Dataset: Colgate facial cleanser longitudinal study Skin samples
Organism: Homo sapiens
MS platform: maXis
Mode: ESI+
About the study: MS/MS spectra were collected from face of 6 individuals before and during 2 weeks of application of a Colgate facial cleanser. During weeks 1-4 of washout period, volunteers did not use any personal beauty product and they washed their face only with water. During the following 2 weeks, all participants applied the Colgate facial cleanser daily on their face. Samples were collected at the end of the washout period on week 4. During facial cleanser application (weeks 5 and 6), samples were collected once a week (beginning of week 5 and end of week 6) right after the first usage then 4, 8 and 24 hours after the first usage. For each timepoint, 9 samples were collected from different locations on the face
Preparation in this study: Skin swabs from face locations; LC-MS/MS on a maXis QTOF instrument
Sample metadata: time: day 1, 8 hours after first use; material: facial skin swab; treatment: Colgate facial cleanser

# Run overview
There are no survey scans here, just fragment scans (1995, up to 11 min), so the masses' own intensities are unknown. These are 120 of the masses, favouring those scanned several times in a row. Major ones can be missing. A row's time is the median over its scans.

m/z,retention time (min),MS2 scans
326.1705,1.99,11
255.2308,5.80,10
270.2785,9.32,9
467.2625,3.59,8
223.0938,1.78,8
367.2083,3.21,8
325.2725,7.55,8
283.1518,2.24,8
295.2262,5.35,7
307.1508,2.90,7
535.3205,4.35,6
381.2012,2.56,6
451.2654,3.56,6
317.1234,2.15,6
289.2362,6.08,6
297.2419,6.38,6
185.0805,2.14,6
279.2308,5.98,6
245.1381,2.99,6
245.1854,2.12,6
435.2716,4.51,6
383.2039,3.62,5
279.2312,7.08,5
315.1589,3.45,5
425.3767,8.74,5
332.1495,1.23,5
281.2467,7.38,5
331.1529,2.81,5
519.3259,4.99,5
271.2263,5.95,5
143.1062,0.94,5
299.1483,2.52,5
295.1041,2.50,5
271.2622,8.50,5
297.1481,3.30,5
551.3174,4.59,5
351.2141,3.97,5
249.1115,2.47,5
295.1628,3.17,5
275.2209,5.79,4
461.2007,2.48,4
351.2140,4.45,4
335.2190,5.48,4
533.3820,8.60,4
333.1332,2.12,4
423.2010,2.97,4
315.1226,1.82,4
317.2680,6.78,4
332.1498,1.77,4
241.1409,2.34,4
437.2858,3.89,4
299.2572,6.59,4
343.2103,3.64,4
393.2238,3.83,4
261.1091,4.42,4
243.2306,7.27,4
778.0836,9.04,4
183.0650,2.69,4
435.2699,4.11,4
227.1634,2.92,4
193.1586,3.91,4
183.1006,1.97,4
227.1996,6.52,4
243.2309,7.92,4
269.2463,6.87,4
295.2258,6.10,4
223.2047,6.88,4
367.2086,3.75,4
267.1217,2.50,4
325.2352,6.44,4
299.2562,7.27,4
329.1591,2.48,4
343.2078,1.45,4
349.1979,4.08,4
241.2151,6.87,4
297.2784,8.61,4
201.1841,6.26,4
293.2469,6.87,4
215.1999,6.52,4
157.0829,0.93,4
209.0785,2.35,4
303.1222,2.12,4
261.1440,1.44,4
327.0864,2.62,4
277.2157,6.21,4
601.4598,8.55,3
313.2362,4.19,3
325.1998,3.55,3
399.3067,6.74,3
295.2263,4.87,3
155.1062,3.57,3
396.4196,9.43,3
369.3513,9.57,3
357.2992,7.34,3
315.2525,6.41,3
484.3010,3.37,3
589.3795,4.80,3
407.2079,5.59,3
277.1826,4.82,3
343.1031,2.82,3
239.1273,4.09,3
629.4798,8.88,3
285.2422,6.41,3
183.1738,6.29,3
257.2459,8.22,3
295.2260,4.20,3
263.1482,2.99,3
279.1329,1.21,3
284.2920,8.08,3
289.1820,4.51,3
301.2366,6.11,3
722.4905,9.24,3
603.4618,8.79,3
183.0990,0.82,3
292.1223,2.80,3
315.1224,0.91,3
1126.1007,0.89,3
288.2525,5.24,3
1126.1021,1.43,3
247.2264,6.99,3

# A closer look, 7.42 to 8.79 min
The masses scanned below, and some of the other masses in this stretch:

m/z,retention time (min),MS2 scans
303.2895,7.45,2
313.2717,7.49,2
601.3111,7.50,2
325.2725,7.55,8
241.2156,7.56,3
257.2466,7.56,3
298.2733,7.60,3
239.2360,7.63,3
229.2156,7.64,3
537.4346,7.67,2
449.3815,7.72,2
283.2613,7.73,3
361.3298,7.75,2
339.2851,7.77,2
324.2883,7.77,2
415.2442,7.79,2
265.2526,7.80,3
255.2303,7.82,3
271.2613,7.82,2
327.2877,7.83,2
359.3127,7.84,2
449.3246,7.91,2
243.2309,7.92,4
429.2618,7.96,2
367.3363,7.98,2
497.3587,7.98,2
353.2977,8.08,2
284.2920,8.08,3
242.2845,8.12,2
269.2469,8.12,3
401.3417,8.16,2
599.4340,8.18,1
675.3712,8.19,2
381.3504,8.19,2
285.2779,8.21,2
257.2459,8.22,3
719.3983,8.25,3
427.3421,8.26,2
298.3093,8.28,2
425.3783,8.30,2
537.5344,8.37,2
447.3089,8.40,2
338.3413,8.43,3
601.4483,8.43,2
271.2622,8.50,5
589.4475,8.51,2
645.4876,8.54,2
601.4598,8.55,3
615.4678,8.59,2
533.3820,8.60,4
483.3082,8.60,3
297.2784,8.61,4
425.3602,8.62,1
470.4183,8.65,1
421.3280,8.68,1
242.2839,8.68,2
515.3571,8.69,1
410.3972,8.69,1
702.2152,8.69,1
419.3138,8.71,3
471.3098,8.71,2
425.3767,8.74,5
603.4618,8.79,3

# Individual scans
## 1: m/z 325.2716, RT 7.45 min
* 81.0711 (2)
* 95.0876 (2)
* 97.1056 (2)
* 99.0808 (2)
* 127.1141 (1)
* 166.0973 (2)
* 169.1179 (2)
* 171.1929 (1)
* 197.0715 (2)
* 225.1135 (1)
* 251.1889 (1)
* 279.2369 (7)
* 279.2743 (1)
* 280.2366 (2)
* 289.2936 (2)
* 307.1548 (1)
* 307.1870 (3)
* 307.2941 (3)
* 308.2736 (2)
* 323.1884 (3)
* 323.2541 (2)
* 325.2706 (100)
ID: Ion formula probably C20H37O3+. This scan alone may not settle the call.

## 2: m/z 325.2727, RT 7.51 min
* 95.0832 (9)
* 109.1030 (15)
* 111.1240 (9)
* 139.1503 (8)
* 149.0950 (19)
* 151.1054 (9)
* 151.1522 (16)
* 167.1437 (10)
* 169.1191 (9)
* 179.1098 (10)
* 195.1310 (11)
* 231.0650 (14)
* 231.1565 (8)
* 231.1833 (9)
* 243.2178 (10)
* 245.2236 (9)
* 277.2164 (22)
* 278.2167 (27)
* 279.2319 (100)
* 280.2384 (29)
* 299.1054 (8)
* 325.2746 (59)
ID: Ion formula probably C20H37O3+.
Fragment ions: 325.2746 precursor; 279.2319 C18H31O2+ (loss of C2H6O); 277.2164 C18H29O2+; 167.1437 C11H19O+; 149.0950 C10H13O+

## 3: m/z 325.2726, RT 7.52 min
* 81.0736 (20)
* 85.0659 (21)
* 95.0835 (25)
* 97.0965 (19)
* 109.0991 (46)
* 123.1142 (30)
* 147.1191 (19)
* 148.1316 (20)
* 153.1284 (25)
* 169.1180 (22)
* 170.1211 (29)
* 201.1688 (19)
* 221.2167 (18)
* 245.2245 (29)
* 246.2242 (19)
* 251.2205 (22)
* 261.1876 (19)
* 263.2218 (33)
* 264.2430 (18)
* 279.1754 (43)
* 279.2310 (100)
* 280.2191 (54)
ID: Precursor loses C2H6O to 279.2310. Low-mass fragments fit 153.1284 C10H17O+, 85.0659 C5H9O+. No confident formula. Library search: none.

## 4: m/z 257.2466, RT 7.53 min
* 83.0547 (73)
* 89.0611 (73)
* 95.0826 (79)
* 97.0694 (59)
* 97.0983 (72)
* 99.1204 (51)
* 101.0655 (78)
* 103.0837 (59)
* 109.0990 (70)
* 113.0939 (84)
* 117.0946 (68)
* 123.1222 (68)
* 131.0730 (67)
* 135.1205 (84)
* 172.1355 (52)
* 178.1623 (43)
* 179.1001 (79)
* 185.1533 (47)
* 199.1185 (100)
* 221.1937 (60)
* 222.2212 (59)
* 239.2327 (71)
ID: Ion formula probably C16H33O2+.

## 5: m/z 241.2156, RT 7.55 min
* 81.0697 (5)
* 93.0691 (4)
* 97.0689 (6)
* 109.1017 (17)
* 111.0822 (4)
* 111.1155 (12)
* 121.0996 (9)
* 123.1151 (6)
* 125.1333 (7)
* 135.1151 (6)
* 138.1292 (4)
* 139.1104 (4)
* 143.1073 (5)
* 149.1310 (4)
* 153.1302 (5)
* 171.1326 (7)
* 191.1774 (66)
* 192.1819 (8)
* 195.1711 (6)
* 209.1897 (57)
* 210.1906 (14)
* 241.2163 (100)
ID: Ion formula probably C15H29O2+. This scan alone may not settle the call.

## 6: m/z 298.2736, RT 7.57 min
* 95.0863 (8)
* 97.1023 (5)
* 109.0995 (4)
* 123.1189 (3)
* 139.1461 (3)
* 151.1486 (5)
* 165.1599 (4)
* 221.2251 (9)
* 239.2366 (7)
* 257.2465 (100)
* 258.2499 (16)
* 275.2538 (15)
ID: Composition C18H36NO2+; not identified further.
Fragment ions: 257.2465 C16H33O2+ (loss of C2H3N); 239.2366 C16H31O+ (loss of C2H5NO); 221.2251 C16H29+ (loss of C2H7NO2); 151.1486 C11H19+; 97.1023 C7H13+; 95.0863 C7H11+

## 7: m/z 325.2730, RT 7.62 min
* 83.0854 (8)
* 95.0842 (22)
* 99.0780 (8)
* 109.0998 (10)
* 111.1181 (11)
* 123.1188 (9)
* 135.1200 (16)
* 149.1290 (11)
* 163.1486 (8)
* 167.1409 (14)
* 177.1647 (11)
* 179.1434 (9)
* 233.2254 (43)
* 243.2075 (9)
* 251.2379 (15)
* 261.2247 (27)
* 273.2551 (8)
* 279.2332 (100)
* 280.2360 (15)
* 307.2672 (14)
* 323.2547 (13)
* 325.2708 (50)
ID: Composition C20H37O3+; not identified further.
Fragment ions: 325.2708 precursor; 279.2332 C18H31O2+ (loss of C2H6O); 251.2379 C17H31O+ (loss of C3H6O2); 233.2254 C17H29+ (loss of C3H8O3); 179.1434 C12H19O+; 177.1647 C13H21+; 163.1486 C12H19+; 109.0998 C8H13+; 95.0842 C7H11+; 83.0854 C6H11+

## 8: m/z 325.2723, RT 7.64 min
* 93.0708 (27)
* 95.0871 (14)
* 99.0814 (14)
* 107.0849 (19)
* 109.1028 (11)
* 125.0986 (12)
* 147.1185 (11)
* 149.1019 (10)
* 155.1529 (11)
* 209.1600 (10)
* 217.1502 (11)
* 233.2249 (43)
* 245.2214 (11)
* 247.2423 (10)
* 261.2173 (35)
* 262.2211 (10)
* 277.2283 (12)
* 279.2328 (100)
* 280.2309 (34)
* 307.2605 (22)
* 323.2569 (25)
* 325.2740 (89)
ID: Composition C20H37O3+; not identified further.
Fragment ions: 325.2740 precursor; 307.2605 C20H35O2+ (loss of H2O); 279.2328 C18H31O2+ (loss of C2H6O); 247.2423 C18H31+ (loss of C2H6O3); 233.2249 C17H29+ (loss of C3H8O3); 107.0849 C8H11+; 99.0814 C6H11O+; 93.0708 C7H9+

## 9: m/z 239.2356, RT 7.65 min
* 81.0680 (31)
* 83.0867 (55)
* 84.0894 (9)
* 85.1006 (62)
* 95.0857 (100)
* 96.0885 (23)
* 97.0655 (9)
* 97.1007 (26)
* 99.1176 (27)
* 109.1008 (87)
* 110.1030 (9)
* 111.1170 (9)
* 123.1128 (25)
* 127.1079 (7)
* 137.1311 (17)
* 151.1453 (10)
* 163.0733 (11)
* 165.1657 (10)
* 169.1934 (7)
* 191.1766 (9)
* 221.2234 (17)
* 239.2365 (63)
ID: Composition C16H31O+; not identified further. Likely class: Fatty Acyls.
Fragment ions: 239.2365 precursor; 137.1311 C10H17+; 111.1170 C8H15+; 109.1008 C8H13+; 99.1176 C7H15+; 97.1007 C7H13+; 97.0655 C6H9O+; 95.0857 C7H11+; 85.1006 C6H13+; 83.0867 C6H11+

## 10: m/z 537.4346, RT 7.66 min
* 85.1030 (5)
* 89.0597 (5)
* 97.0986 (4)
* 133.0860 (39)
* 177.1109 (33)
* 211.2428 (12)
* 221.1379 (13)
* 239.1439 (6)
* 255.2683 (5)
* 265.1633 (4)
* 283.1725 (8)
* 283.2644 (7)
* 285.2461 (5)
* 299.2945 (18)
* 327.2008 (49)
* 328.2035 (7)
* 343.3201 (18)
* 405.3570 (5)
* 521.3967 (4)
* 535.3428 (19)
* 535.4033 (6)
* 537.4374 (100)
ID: C29H61O8+; most likely C29H60O8 as [M+H]+. No structure assigned.
Fragment ions: 537.4374 precursor; 405.3570 C23H49O5+; 343.3201 C21H43O3+; 327.2008 C14H31O8+; 299.2945 C19H39O2+; 283.2644 C18H35O2+; 283.1725 C12H27O7+; 265.1633 C12H25O6+; 255.2683 C17H35O+; 211.2428 C15H31+
Chance of each structure for C29H60O8 [M+H]+: CCCCCCCCCCCCCCCOCCOCCOCCOCCOCCOCCOCCO, p=29%; something else, p=71%

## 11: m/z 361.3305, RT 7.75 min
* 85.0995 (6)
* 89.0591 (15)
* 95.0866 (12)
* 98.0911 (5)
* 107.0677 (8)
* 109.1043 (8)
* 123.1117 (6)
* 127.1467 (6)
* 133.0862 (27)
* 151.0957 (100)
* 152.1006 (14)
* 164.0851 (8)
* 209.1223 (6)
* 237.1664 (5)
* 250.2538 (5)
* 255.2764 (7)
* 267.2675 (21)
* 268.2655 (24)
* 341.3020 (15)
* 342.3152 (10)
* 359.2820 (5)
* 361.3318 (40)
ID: C21H45O4+; most likely C21H44O4 as [M+H]+. No structure assigned.
Fragment ions: 361.3318 precursor; 267.2675 C18H35O+; 151.0957 C6H15O4+; 127.1467 C9H19+; 95.0866 C7H11+
Chance of each structure for C21H44O4 [M+H]+: 2-[2-(2-pentadecoxyethoxy)ethoxy]ethanol, CCCCCCCCCCCCCCCOCCOCCOCCO, p=38%; 1-[2-[2-(2-heptoxyethoxy)ethoxy]ethoxy]octane, CCCCCCCCOCCOCCOCCOCCCCCCC, p=6%; 1-[2-[2-(2-pentoxyethoxy)ethoxy]ethoxy]decane, CCCCCCCCCCOCCOCCOCCOCCCCC, p=5%; something else, p=51%

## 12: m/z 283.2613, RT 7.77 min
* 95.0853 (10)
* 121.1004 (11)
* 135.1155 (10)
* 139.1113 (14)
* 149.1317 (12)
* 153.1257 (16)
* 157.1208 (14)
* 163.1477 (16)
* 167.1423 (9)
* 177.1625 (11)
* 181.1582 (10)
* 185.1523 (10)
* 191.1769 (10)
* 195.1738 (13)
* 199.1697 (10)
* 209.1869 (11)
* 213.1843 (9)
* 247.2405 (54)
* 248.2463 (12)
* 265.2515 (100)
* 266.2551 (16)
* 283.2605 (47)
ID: Composition C18H35O2+; not identified further.
Fragment ions: 283.2605 precursor; 265.2515 C18H33O+ (loss of H2O); 247.2405 C18H31+ (loss of 2 H2O); 213.1843 C13H25O2+ (loss of C5H10); 199.1697 C12H23O2+ (loss of C6H12); 195.1738 C13H23O+ (loss of C5H12O); 185.1523 C11H21O2+ (loss of C7H14); 181.1582 C12H21O+; 167.1423 C11H19O+; 157.1208 C9H17O2+; 149.1317 C11H17+; 139.1113 C9H15O+; 135.1155 C10H15+; 121.1004 C9H13+; 95.0853 C7H11+

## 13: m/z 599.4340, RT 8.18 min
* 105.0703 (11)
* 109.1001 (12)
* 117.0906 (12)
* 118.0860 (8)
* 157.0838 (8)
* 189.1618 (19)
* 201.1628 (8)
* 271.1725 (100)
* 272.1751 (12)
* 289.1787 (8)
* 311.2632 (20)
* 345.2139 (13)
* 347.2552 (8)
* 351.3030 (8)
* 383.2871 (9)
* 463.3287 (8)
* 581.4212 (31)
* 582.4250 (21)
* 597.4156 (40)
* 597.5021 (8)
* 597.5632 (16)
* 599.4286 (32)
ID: Precursor loses H2O to 581.4212. Low-mass fragments fit 118.0860 C5H12NO2+, 105.0703 C8H9+. No confident formula. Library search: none.

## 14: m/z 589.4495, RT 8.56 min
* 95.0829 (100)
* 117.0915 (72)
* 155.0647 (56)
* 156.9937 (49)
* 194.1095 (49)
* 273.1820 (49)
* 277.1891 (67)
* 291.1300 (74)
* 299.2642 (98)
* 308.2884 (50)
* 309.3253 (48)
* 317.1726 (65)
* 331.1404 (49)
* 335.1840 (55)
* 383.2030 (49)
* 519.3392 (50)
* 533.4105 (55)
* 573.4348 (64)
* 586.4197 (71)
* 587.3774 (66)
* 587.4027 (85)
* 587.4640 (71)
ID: Ion formula probably C36H61O6+. This scan alone may not settle the call. Much of the strong signal is not assigned to this ion.

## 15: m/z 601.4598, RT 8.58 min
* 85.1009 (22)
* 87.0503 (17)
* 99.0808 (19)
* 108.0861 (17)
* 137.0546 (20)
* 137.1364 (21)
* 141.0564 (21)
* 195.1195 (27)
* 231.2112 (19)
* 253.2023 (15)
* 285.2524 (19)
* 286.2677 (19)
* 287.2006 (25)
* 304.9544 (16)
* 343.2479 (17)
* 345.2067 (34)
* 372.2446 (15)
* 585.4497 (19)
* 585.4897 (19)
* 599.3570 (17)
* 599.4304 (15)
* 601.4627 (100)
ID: Ion formula probably C32H66NaO8+. Another ion of the same compound would help confirm this.

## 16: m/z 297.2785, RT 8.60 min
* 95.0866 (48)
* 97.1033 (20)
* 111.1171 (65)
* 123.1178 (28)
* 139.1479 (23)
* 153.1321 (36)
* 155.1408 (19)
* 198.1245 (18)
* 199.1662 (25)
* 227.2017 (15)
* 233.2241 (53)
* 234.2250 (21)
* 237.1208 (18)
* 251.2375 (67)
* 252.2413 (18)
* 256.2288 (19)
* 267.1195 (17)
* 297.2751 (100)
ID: Precursor loses C2H6O to 251.2375. Candidate ion formulas, none certain: C19H37O2+ 0.71. The first would be C19H36O2 as [M+H]+. Under C19H37O2+: fragment formulas: 251.2375 C17H31O+, 233.2241 C17H29+, 227.2017 C14H27O2+, 139.1479 C10H19+, 123.1178 C9H15+, 111.1171 C8H15+, 95.0866 C7H11+. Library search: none.

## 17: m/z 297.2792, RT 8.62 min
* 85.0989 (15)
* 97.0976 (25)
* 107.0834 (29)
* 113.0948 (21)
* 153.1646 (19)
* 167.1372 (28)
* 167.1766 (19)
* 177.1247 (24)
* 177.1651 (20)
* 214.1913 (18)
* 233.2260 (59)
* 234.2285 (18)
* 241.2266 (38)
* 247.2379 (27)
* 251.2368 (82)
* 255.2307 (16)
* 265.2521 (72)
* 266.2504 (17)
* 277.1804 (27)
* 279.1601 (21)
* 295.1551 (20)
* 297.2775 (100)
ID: Ion formula probably C19H37O2+.

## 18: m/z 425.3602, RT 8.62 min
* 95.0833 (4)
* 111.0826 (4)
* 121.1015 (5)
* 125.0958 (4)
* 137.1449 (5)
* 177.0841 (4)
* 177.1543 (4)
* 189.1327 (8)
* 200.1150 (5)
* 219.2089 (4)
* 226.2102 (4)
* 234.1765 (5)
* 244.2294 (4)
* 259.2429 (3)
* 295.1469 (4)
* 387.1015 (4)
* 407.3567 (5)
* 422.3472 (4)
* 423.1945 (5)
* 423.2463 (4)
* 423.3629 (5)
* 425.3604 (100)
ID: Ion formula probably C26H49O4+. This scan alone may not settle the call.

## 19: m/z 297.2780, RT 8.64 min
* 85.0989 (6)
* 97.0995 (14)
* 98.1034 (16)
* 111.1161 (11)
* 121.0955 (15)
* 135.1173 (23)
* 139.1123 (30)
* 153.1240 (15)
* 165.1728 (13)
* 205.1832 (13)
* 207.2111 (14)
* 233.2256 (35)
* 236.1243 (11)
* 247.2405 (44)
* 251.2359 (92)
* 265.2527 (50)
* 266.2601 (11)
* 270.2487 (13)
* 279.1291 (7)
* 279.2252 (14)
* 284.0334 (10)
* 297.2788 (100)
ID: C19H37O2+; most likely C19H36O2 as [M+H]+. No structure assigned.
Fragment ions: 297.2788 precursor; 265.2527 C18H33O+ (loss of CH4O); 251.2359 C17H31O+ (loss of C2H6O); 247.2405 C18H31+; 233.2256 C17H29+; 207.2111 C15H27+ (loss of C4H10O2); 139.1123 C9H15O+; 135.1173 C10H15+; 111.1161 C8H15+

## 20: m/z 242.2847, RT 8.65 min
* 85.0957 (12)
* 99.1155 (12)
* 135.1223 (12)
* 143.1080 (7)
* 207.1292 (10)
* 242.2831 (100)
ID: Composition C16H36N+; not identified further.

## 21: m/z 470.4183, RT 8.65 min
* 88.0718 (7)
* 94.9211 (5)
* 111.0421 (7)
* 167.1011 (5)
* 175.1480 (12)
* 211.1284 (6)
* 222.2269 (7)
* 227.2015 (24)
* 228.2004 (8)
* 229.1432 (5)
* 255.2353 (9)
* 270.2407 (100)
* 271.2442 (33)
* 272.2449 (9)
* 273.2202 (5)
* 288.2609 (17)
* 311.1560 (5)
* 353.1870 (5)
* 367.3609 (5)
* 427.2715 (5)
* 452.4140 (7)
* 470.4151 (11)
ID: Composition C28H56NO4+; not identified further.
Fragment ions: 470.4151 precursor; 270.2407 C16H32NO2+; 229.1432 C12H21O4+; 227.2015 C14H27O2+; 175.1480 C13H19+

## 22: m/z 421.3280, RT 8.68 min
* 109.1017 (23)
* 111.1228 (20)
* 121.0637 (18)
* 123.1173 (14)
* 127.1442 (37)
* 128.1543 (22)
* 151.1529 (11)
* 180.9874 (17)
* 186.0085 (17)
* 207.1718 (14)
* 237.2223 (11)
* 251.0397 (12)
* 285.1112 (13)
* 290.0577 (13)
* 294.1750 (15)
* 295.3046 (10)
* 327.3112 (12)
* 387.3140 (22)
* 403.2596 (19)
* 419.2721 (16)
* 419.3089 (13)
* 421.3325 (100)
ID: Low-mass fragments fit 123.1173 C9H15+, 109.1017 C8H13+. No confident formula. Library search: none.

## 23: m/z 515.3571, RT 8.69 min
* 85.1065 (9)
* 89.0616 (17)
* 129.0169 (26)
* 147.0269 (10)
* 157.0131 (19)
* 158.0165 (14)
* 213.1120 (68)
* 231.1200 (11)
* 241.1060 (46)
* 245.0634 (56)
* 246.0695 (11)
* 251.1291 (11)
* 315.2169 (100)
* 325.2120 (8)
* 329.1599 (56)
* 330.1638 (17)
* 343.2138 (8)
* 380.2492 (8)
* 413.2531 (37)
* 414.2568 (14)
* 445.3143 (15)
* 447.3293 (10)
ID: Likely Butyryl trihexyl citrate, CCCCCCOC(=O)CC(CC(=O)OCCCCCC)(OC(=O)CCC)C(=O)OCCCCCC (C28H50O8, [M+H]+).
Fragment ions: 447.3293 C24H47O7+ (loss of C4H4O); 445.3143 C24H45O7+ from *OC(CC(=O)OCCCCCC)(CC(=O)OCCCCCC)C(=O)OCCCCCC; 413.2531 C22H37O7+; 343.2138 C18H31O6+; 329.1599 C16H25O7+; 315.2169 C17H31O5+; 251.1291 C14H19O4+; 245.0634 C10H13O7+; 241.1060 C12H17O5+; 213.1120 C11H17O4+; 157.0131 C6H5O5+; 129.0169 C5H5O4+
Chance of each structure for C28H50O8 [M+H]+: Butyryl trihexyl citrate, CCCCCCOC(=O)CC(CC(=O)OCCCCCC)(OC(=O)CCC)C(=O)OCCCCCC, p=82%; something else, p=18%

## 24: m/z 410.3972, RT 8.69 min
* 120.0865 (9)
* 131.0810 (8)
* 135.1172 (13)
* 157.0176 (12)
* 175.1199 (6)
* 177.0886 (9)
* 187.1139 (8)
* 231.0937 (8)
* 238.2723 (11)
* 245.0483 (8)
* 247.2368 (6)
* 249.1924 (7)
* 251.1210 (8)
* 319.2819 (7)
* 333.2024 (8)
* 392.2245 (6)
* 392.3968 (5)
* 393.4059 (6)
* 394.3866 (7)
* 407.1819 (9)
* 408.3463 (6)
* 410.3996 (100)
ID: Ion formula probably C26H52NO2+. This scan alone may not settle the call.

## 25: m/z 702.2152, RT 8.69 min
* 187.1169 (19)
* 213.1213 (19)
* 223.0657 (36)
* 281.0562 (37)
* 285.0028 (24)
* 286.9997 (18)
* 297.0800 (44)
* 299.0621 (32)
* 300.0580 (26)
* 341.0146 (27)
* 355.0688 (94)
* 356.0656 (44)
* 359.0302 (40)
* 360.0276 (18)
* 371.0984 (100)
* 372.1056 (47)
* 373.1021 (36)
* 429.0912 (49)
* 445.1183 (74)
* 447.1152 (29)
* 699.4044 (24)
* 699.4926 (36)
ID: Reads as siloxane background ion. This scan alone may not settle the call.

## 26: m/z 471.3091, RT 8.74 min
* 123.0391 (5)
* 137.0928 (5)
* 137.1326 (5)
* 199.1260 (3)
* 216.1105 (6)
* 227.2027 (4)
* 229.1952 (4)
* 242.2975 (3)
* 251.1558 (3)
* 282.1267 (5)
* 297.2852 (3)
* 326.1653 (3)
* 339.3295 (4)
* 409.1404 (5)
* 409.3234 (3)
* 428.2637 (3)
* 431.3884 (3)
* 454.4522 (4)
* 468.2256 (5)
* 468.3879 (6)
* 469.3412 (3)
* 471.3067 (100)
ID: Ion formula probably C27H44NaO5+. Another ion of the same compound would help confirm this.

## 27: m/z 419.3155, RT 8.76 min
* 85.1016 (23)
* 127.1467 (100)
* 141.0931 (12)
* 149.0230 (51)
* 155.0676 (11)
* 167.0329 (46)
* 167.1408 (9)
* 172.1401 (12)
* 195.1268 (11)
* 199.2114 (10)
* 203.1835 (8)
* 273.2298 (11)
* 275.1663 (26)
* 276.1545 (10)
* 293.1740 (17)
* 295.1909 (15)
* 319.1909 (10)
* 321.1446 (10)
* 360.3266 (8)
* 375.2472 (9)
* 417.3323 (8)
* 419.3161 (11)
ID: C26H43O4+; most likely C26H42O4 as [M+H]+. No structure assigned. This scan alone may not settle the call.
Fragment ions: 419.3161 precursor; 319.1909 C19H27O4+; 295.1909 C17H27O4+; 293.1740 C17H25O4+; 167.0329 C8H7O4+; 149.0230 C8H5O3+; 127.1467 C9H19+; 85.1016 C6H13+
Chance of each structure for C26H42O4 [M+H]+: Diisononyl phthalate, CC(C)CCCCCCOC(=O)c1ccccc1C(=O)OCCCCCCC(C)C, p=11%; Bis(3,5,5-trimethylhexyl) phthalate, CC(CCOC(=O)c1ccccc1C(=O)OCCC(C)CC(C)(C)C)CC(C)(C)C, p=4%; Octyl decyl phthalate, CCCCCCCCCCOC(=O)c1ccccc1C(=O)OCCCCCCCC, p=4%; Dinonyl phthalate, CCCCCCCCCOC(=O)c1ccccc1C(=O)OCCCCCCCCC, p=3%; bis(4,5,5-trimethylhexyl) benzene-1,2-dicarboxylate, CC(CCCOC(=O)c1ccccc1C(=O)OCCCC(C)C(C)(C)C)C(C)(C)C, p=3%; something else, p=75%

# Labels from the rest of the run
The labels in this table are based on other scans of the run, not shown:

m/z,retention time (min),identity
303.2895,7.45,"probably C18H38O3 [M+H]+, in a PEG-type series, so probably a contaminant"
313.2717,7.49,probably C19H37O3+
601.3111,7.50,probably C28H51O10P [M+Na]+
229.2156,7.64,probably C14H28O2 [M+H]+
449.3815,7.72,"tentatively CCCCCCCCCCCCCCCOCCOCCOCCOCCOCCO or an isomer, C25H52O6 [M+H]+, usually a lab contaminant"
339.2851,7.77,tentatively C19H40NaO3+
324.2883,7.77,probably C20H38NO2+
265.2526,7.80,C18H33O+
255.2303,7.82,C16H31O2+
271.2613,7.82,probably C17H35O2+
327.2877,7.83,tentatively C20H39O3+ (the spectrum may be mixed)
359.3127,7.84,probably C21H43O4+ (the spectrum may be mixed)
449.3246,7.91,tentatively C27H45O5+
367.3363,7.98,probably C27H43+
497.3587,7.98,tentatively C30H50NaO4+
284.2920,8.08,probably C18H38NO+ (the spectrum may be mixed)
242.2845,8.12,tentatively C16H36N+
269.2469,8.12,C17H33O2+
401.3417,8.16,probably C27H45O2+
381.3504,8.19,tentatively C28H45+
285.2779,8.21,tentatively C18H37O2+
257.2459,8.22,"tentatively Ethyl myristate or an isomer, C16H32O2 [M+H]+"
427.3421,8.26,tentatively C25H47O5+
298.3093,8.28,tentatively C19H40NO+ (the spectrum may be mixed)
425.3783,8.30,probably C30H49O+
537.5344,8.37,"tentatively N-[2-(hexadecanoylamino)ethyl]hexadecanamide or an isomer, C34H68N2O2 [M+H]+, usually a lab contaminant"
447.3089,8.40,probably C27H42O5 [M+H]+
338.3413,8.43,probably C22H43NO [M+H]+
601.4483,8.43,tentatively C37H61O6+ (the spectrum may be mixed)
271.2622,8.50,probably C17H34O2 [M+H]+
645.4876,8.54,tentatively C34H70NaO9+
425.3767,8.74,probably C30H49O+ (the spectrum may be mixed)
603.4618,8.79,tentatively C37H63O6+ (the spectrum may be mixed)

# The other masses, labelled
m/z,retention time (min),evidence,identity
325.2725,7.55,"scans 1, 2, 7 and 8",tentatively C20H37O3+
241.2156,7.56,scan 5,tentatively C15H29O2+
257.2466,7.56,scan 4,tentatively C16H33O2+
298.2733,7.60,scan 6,C18H36NO2+
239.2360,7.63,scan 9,C16H31O+
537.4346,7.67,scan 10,"probably C29H60O8 [M+H]+, in a PEG-type series, so probably a contaminant"
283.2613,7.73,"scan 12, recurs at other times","C18H35O2+ (perhaps background, or a peak's tail)"
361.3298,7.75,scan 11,"probably C21H44O4 [M+H]+, in a PEG-type series, so probably a contaminant"
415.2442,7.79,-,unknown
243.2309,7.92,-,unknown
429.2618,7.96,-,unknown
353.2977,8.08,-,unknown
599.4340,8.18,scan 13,unknown
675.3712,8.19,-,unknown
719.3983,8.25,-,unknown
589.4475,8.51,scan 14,tentatively C36H61O6+ (the spectrum may be mixed)
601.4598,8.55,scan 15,tentatively C32H66NaO8+
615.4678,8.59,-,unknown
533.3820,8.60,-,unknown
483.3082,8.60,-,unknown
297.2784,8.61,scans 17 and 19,probably C19H36O2 [M+H]+
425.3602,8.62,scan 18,tentatively C26H49O4+
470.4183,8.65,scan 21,C28H56NO4+
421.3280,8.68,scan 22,unknown
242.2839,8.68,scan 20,probably C16H36N+
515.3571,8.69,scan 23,"likely Butyryl trihexyl citrate, C28H50O8 [M+H]+, usually a lab contaminant"
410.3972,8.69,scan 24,tentatively C26H52NO2+
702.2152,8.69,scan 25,probably a siloxane background ion
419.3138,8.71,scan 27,probably C26H42O4 [M+H]+
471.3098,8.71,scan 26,tentatively C27H44NaO5+